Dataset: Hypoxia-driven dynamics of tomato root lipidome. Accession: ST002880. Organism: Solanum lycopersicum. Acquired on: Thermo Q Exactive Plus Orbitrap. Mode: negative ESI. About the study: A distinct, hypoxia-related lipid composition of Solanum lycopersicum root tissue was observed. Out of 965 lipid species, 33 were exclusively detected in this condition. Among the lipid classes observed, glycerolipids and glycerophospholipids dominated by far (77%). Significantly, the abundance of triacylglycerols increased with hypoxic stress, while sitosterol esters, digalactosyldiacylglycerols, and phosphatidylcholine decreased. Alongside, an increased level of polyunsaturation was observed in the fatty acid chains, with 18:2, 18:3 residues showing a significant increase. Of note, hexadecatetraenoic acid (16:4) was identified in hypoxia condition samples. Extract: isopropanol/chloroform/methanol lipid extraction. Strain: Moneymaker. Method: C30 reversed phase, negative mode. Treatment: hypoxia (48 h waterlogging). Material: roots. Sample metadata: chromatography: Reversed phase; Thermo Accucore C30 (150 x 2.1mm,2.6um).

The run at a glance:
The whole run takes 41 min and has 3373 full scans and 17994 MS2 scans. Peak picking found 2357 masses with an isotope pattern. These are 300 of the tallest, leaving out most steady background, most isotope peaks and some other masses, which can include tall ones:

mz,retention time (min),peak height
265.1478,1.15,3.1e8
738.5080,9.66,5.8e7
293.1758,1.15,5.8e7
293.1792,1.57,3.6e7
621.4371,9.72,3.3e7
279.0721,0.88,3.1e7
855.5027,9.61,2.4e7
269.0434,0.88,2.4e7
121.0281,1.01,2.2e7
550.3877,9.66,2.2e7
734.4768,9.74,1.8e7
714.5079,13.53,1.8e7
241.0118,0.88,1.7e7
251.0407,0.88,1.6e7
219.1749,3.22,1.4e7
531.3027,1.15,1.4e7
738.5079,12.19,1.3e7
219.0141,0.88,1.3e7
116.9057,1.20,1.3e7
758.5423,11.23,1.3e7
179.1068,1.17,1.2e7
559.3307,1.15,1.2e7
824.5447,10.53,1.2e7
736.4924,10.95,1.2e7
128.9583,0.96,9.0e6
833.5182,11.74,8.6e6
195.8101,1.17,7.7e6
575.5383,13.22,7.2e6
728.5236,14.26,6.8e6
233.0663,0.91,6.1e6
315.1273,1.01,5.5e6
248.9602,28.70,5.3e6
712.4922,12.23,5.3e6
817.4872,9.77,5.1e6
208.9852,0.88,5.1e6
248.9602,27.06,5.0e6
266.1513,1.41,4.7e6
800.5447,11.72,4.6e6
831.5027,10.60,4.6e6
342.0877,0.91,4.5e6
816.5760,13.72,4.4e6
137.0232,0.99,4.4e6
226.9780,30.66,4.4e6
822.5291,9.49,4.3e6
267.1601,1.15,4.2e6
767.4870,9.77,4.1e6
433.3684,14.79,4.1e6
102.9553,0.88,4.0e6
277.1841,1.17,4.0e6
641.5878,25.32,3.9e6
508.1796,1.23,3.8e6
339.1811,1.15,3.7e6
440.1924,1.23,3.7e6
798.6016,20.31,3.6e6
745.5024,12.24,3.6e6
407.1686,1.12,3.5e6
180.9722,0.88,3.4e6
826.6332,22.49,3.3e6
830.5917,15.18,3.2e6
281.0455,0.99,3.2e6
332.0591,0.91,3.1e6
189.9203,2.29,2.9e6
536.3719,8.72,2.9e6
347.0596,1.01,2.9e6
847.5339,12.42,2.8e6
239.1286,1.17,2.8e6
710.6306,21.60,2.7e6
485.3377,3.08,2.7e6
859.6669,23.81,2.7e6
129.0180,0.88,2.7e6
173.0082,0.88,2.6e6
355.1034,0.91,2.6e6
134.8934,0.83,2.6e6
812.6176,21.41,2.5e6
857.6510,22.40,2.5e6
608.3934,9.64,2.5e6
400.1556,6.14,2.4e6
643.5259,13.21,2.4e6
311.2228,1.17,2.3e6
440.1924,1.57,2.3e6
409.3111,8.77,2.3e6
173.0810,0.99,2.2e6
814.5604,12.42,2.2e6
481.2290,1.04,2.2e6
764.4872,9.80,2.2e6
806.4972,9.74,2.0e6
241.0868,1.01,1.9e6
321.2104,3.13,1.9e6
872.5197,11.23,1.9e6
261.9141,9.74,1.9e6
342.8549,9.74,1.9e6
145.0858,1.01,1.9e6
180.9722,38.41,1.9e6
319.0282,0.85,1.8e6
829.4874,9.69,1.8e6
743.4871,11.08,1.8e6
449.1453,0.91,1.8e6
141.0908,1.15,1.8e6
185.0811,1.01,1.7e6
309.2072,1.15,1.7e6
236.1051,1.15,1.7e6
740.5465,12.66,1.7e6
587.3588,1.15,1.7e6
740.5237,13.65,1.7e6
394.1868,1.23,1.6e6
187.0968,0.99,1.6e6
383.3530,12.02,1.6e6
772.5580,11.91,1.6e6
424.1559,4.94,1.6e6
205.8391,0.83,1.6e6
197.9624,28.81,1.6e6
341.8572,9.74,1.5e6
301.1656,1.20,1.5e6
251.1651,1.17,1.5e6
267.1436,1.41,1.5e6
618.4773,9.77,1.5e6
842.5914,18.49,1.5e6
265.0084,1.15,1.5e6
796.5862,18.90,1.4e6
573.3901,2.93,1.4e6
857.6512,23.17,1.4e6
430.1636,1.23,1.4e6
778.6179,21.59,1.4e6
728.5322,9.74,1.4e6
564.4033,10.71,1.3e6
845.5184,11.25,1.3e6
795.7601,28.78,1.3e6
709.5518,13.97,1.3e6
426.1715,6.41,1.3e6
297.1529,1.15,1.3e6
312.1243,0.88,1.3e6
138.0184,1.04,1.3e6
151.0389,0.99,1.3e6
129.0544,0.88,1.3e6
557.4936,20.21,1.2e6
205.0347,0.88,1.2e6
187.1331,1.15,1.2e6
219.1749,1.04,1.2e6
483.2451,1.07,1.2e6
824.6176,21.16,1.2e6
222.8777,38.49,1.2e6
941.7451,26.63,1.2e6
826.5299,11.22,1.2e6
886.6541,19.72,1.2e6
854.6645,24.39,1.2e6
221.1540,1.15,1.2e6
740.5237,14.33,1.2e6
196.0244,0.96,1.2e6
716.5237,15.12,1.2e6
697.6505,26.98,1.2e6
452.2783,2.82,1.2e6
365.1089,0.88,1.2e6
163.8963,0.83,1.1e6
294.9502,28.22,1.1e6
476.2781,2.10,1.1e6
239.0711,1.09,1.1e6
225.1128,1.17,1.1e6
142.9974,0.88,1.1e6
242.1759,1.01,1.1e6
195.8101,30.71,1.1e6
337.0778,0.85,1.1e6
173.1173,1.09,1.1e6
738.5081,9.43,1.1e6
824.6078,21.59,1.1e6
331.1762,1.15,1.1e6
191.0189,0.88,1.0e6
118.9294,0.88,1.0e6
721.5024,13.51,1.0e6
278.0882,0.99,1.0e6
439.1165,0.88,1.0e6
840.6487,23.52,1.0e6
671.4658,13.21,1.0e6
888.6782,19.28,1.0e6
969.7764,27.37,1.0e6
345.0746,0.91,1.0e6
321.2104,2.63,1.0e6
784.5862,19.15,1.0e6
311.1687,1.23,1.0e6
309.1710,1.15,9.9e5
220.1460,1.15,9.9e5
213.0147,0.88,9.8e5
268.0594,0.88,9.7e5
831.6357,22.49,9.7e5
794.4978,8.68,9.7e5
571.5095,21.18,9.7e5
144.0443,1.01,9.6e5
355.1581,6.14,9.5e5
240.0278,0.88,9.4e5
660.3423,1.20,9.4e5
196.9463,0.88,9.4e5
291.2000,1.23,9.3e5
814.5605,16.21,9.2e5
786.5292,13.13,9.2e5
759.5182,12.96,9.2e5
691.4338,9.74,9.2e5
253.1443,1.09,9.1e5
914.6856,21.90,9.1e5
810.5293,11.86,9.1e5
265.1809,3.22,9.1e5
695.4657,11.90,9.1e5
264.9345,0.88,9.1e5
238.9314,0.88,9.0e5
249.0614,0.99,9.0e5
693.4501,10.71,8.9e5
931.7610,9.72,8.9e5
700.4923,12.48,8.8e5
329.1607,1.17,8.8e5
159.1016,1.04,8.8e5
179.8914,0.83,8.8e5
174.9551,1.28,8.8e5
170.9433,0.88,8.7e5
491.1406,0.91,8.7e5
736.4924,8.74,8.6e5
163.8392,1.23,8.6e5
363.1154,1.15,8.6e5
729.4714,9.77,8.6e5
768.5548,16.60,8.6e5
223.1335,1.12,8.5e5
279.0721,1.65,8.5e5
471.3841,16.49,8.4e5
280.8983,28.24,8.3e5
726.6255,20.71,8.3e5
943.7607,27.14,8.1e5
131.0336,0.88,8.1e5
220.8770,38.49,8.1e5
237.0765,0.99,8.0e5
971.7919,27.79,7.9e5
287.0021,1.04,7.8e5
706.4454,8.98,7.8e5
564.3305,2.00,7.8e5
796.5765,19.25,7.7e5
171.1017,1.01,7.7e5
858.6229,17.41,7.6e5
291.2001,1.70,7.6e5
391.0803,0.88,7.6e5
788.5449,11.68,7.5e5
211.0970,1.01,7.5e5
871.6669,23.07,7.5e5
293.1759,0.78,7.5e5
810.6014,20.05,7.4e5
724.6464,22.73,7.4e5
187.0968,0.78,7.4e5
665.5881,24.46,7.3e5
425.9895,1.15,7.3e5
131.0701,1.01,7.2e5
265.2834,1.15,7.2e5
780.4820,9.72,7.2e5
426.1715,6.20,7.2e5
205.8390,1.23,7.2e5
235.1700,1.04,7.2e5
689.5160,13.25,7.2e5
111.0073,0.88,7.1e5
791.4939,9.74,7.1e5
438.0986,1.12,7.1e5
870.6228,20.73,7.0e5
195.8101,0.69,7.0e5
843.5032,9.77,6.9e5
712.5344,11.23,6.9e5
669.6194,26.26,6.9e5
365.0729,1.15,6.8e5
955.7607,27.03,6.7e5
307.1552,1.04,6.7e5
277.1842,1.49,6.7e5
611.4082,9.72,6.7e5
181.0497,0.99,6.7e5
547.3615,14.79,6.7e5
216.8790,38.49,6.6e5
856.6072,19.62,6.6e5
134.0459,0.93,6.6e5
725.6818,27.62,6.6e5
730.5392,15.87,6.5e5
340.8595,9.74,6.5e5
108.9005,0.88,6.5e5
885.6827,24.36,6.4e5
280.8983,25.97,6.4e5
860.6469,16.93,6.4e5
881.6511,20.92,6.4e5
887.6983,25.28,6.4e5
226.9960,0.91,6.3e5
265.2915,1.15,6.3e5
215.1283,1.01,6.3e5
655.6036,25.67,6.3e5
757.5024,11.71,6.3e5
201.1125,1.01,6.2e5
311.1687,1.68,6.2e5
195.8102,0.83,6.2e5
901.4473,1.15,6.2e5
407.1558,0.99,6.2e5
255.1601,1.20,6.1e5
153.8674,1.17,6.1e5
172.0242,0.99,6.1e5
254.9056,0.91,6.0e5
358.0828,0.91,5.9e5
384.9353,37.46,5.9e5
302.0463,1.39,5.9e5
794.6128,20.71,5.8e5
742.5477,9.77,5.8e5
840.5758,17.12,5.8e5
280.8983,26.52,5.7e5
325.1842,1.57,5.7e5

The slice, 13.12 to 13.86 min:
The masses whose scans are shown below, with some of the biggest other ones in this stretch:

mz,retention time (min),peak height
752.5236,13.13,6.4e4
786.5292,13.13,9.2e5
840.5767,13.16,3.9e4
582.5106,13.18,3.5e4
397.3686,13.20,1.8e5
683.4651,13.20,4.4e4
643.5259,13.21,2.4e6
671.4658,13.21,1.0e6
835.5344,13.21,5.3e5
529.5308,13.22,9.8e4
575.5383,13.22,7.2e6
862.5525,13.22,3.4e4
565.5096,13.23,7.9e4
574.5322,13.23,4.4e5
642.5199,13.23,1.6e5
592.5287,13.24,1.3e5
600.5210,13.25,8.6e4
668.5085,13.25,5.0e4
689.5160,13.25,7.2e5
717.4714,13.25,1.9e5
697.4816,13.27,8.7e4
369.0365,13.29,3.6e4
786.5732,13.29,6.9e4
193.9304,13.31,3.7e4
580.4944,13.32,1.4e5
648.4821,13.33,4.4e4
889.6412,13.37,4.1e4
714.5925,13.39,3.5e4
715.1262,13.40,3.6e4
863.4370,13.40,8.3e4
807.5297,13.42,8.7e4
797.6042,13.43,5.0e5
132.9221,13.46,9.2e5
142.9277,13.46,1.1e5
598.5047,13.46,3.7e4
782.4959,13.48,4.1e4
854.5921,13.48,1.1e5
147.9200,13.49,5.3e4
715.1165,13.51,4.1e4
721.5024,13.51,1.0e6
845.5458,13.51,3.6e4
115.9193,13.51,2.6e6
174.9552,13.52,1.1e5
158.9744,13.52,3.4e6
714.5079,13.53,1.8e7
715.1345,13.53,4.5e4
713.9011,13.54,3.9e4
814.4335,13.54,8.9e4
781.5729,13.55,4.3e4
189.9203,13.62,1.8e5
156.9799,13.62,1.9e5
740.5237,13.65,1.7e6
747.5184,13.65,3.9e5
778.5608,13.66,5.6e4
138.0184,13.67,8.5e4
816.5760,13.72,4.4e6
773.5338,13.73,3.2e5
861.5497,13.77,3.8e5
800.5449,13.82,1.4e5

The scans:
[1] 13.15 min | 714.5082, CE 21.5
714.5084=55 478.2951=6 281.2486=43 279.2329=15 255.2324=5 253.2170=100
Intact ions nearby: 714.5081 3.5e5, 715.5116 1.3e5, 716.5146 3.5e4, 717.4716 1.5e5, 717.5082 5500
[M-H]- of PE 16:1_18:1, C39H74NO8P (rule-based lipid annotation).
Peaks:
- 253.2170: C16H29O2-
- 255.2324: C16H31O2-
- 279.2329: C18H31O2-
- 281.2486: C18H33O2-
- 714.5084: precursor

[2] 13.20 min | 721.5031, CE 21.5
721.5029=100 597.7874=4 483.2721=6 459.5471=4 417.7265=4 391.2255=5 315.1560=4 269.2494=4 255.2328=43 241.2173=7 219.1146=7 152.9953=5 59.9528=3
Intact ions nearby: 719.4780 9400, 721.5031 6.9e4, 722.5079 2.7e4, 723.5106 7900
phosphatidylglycerol (or its isomer BMP); PG 16:0_16:0; C38H75O10P; [M-H]-.
Peaks:
- 152.9953: C3H6O5P-
- 219.1146: C10H20O3P-
- 241.2173: C15H29O2-
- 255.2328: C16H31O2-
- 391.2255: C19H36O6P-
- 483.2721: C22H44O9P-
- 721.5029: precursor

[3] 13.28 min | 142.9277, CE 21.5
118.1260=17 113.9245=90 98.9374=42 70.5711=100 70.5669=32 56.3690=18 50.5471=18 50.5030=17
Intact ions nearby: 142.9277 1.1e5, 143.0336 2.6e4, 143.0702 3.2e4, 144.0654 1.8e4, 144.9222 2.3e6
Reads as inorganic or metal-containing ion. A better scan would help confirm this. Confidence 0.78.

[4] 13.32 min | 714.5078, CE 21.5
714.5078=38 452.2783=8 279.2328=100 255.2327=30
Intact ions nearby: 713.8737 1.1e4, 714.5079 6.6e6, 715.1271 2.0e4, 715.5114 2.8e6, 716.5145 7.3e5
Lipid: PE 16:0_18:2 (C39H74NO8P, [M-H]-). Double-bond positions are not determined.
Peaks:
- 255.2327: C16H31O2-
- 279.2328: C18H31O2-
- 452.2783: C21H43NO7P-
- 714.5078: precursor

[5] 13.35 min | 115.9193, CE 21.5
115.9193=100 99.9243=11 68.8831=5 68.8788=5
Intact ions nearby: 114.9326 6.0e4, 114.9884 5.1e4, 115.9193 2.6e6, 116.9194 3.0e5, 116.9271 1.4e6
Reads as inorganic or metal-containing ion. A better scan would help confirm this. Confidence 0.78.

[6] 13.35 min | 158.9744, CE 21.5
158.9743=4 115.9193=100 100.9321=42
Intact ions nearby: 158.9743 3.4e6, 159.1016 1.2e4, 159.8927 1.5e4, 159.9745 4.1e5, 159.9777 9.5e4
Reads as inorganic or metal-containing ion. Confidence 0.80.

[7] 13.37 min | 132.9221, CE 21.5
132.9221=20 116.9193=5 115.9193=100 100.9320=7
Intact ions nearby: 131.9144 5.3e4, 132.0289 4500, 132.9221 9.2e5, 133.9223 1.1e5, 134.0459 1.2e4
Reads as inorganic or metal-containing ion. A better scan would help confirm this. Confidence 0.78.

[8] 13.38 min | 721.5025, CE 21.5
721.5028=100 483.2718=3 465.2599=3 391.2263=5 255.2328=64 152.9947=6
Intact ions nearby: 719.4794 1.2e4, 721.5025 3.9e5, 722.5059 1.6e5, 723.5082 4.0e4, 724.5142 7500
Level 3: PG 16:0_16:0 | C38H75O10P | [M-H]-.
Peaks:
- 152.9947: C3H6O5P-
- 255.2328: C16H31O2-
- 391.2263: C19H36O6P-
- 483.2718: C22H44O9P-
- 721.5028: precursor

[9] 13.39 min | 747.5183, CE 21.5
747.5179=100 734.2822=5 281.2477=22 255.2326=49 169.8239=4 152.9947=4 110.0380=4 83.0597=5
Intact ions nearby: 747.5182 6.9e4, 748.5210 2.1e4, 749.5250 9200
phosphatidylglycerol (or its isomer BMP); PG 16:0_18:1; C40H77O10P; [M-H]-.
Peaks:
- 152.9947: C3H6O5P-
- 255.2326: C16H31O2-
- 281.2477: C18H33O2-
- 747.5179: precursor

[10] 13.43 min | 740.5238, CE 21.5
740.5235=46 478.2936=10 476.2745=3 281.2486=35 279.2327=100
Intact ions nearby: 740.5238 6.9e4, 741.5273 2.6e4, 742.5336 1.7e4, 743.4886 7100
Ion C41H75NO8P-, likely [M-H]- of C41H76NO8P; structure open. Confidence 1.00.
Peaks:
- 279.2327: C18H31O2-
- 281.2486: C18H33O2-
- 478.2936: C23H45NO7P-
- 740.5235: precursor

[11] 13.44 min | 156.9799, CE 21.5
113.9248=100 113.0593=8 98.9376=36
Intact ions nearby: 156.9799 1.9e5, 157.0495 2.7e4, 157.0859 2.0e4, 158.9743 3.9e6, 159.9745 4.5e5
Reads as inorganic or metal-containing ion. Confidence 0.80.

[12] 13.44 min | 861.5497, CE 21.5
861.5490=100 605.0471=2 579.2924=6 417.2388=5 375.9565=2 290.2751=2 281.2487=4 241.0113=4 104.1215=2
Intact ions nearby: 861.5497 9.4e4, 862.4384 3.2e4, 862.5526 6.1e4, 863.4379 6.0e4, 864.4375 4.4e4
[M-H]- of PI 18:1_18:1, C45H83O13P (rule-based lipid annotation). Chain lengths come from the fragments; sn-positions and double-bond positions are open.
Peaks:
- 241.0113: C6H10O8P-
- 281.2487: C18H33O2-
- 579.2924: C27H48O11P-
- 861.5490: precursor

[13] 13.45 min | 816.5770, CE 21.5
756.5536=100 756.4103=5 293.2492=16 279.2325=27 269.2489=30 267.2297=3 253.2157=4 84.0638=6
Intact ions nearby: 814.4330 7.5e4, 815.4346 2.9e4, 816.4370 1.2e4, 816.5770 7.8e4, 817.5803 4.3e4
PC 17:0_18:2, C43H82NO8P, [M+HCOO]-; phosphatidylcholine by its class-specific fragments. Chain lengths come from the fragments; sn-positions and double-bond positions are open.
Peaks:
- 269.2489: C17H33O2-
- 279.2325: C18H31O2-
- 293.2492: C19H33O2-
- 756.5536: C42H79NO8P- (loss of C2H4O2)

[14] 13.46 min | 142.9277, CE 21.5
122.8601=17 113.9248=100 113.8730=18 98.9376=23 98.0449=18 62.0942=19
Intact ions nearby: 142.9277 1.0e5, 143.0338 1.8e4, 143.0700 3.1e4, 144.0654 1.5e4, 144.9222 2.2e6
Reads as inorganic or metal-containing ion. Confidence 0.65.

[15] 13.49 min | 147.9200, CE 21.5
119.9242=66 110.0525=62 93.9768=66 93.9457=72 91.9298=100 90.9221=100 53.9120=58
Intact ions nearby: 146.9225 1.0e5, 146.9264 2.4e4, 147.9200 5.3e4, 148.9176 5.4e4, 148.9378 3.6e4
Reads as inorganic or metal-containing ion. Confidence 0.80.

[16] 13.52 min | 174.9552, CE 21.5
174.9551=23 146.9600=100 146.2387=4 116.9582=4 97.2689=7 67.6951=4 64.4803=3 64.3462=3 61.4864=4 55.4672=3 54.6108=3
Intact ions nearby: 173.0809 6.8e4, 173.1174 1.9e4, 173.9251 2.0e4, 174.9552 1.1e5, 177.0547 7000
Reads as inorganic or metal-containing ion. A better scan would help confirm this. Confidence 0.78.

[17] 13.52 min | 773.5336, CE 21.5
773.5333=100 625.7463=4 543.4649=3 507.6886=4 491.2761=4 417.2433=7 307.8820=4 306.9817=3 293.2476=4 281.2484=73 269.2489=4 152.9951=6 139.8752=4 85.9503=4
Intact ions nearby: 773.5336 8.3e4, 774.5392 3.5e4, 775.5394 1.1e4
Level 3: PG 18:1_18:1 | C42H79O10P | [M-H]-.
Peaks:
- 152.9951: C3H6O5P-
- 269.2489: C17H33O2-
- 281.2484: C18H33O2-
- 293.2476: C19H33O2-
- 417.2433: C28H33O3-
- 491.2761: C24H44O8P-
- 773.5333: precursor

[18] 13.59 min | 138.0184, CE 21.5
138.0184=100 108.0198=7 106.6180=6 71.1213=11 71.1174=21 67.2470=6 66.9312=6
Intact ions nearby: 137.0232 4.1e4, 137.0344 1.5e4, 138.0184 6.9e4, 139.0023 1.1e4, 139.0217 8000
Reads as inorganic or metal-containing ion. A better scan would help confirm this. Confidence 0.78.

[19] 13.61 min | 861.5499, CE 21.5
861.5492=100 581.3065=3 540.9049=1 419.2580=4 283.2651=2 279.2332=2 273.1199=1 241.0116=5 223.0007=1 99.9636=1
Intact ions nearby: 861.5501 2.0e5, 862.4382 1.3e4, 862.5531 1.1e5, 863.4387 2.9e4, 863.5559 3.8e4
Level 3: PI 18:0_18:2 | C45H83O13P | [M-H]-.
Peaks:
- 223.0007: C6H8O7P-
- 241.0116: C6H10O8P-
- 279.2332: C18H31O2-
- 419.2580: C28H35O3-
- 861.5492: precursor

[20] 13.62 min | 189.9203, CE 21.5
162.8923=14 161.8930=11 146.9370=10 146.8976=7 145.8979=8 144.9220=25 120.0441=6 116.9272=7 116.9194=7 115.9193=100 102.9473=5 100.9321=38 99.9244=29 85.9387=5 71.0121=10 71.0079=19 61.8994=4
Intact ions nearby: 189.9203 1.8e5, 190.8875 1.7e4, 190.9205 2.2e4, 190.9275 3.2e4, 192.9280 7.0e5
Reads as inorganic or metal-containing ion. Confidence 0.80.

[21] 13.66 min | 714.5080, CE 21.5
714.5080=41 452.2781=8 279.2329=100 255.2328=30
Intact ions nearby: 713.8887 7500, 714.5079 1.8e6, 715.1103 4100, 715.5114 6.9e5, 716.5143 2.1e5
[M-H]- of PE 16:0_18:2, C39H74NO8P (rule-based lipid annotation).
Peaks:
- 255.2328: C16H31O2-
- 279.2329: C18H31O2-
- 452.2781: C21H43NO7P-
- 714.5080: precursor

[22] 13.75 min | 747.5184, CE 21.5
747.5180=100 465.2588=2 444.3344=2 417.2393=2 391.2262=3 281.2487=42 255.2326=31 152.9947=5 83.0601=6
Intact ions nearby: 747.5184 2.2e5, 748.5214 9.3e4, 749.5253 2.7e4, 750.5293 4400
phosphatidylglycerol (or its isomer BMP); PG 16:0_18:1; C40H77O10P; [M-H]-.
Peaks:
- 255.2326: C16H31O2-
- 281.2487: C18H33O2-
- 391.2262: C19H36O6P-
- 747.5180: precursor

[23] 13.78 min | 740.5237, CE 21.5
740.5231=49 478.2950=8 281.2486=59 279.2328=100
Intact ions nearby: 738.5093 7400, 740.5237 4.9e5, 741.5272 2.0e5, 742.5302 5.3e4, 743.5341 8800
Level 3: PE 18:1_18:2 | C41H76NO8P | [M-H]-.
Peaks:
- 279.2328: C18H31O2-
- 281.2486: C18H33O2-
- 740.5231: precursor

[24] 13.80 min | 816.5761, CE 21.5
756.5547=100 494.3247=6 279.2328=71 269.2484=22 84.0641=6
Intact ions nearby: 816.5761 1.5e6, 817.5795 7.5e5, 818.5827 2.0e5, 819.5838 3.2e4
PC 17:0_18:2, C43H82NO8P, [M+HCOO]-; phosphatidylcholine by its class-specific fragments.
Peaks:
- 269.2484: C17H33O2-
- 279.2328: C18H31O2-
- 494.3247: C24H49NO7P-
- 756.5547: C42H79NO8P- (loss of C2H4O2)

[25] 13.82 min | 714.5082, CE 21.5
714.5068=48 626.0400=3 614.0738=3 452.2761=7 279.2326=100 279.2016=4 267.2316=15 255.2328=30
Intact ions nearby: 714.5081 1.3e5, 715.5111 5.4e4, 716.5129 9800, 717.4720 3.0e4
Lipid: PE 34:2 (C39H74NO8P, [M-H]-). Only the total of carbons and double bonds is known.
Peaks:
- 255.2328: C16H31O2-
- 279.2326: C18H31O2-
- 714.5068: precursor

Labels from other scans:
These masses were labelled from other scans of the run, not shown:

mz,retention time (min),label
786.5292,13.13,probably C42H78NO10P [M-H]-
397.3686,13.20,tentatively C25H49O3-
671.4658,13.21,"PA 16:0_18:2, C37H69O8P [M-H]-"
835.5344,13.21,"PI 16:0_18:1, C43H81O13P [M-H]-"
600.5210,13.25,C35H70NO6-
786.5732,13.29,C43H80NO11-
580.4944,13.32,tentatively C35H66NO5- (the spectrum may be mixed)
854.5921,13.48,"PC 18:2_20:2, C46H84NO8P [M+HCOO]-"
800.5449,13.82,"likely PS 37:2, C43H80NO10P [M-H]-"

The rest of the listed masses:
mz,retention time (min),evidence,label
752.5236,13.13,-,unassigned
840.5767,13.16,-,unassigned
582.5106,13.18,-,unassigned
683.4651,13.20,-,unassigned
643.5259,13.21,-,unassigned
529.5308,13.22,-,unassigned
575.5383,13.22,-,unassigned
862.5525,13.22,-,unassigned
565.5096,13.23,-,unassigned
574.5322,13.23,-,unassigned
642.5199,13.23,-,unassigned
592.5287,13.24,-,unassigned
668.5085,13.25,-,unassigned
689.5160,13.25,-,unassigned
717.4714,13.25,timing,probably [M+HCOO]- of the molecule that gives 671.4658 (PA 16:0_18:2)
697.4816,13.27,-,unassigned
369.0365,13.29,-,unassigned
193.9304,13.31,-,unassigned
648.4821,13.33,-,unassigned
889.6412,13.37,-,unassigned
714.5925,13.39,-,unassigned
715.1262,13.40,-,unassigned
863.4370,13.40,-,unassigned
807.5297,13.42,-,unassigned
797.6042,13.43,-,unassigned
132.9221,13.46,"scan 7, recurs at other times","probably an inorganic or metal-containing ion (perhaps background, or a peak's tail)"
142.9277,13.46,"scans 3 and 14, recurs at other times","probably an inorganic or metal-containing ion (perhaps background, or a peak's tail)"
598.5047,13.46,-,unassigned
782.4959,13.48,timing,probably [M-H+HCOONa]- of the molecule that gives 714.5079 (PE 16:1_18:1)
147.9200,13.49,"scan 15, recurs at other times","probably an inorganic or metal-containing ion (perhaps background, or a peak's tail)"
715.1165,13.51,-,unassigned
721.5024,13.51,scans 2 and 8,"PG 16:0_16:0 or its isomer BMP, C38H75O10P [M-H]-"
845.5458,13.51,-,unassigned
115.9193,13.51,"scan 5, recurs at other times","probably an inorganic or metal-containing ion (perhaps background, or a peak's tail)"
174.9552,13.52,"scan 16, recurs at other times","probably an inorganic or metal-containing ion (perhaps background, or a peak's tail)"
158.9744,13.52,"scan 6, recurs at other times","probably an inorganic or metal-containing ion (perhaps background, or a peak's tail)"
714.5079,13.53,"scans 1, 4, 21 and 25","PE 16:1_18:1, C39H74NO8P [M-H]-"
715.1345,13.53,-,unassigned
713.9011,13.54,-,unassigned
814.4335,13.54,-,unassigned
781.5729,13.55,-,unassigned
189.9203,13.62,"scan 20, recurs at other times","probably an inorganic or metal-containing ion (perhaps background, or a peak's tail)"
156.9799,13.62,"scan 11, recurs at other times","probably an inorganic or metal-containing ion (perhaps background, or a peak's tail)"
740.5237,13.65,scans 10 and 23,"PE 18:1_18:2, C41H76NO8P [M-H]-"
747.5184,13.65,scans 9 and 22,"PG 16:0_18:1 or its isomer BMP, C40H77O10P [M-H]-"
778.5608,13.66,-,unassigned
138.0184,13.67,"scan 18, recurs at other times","probably an inorganic or metal-containing ion (perhaps background, or a peak's tail)"
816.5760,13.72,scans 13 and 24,"PC 17:0_18:2, C43H82NO8P [M+HCOO]-"
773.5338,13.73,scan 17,"PG 18:1_18:1 or its isomer BMP, C42H79O10P [M-H]-"
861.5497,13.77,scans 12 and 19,"PI 18:1_18:1, C45H83O13P [M-H]-"

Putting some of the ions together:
- At 13.21 min, 2 masses probably come from one molecule, PA 16:0_18:2 (C37H69O8P): 671.4658 [M-H]- and 717.4714 [M+HCOO]-.
- At 13.53 min, 2 masses probably come from one molecule, PE 16:1_18:1 (C39H74NO8P): 714.5079 [M-H]- and 782.4959 [M-H+HCOONa]-.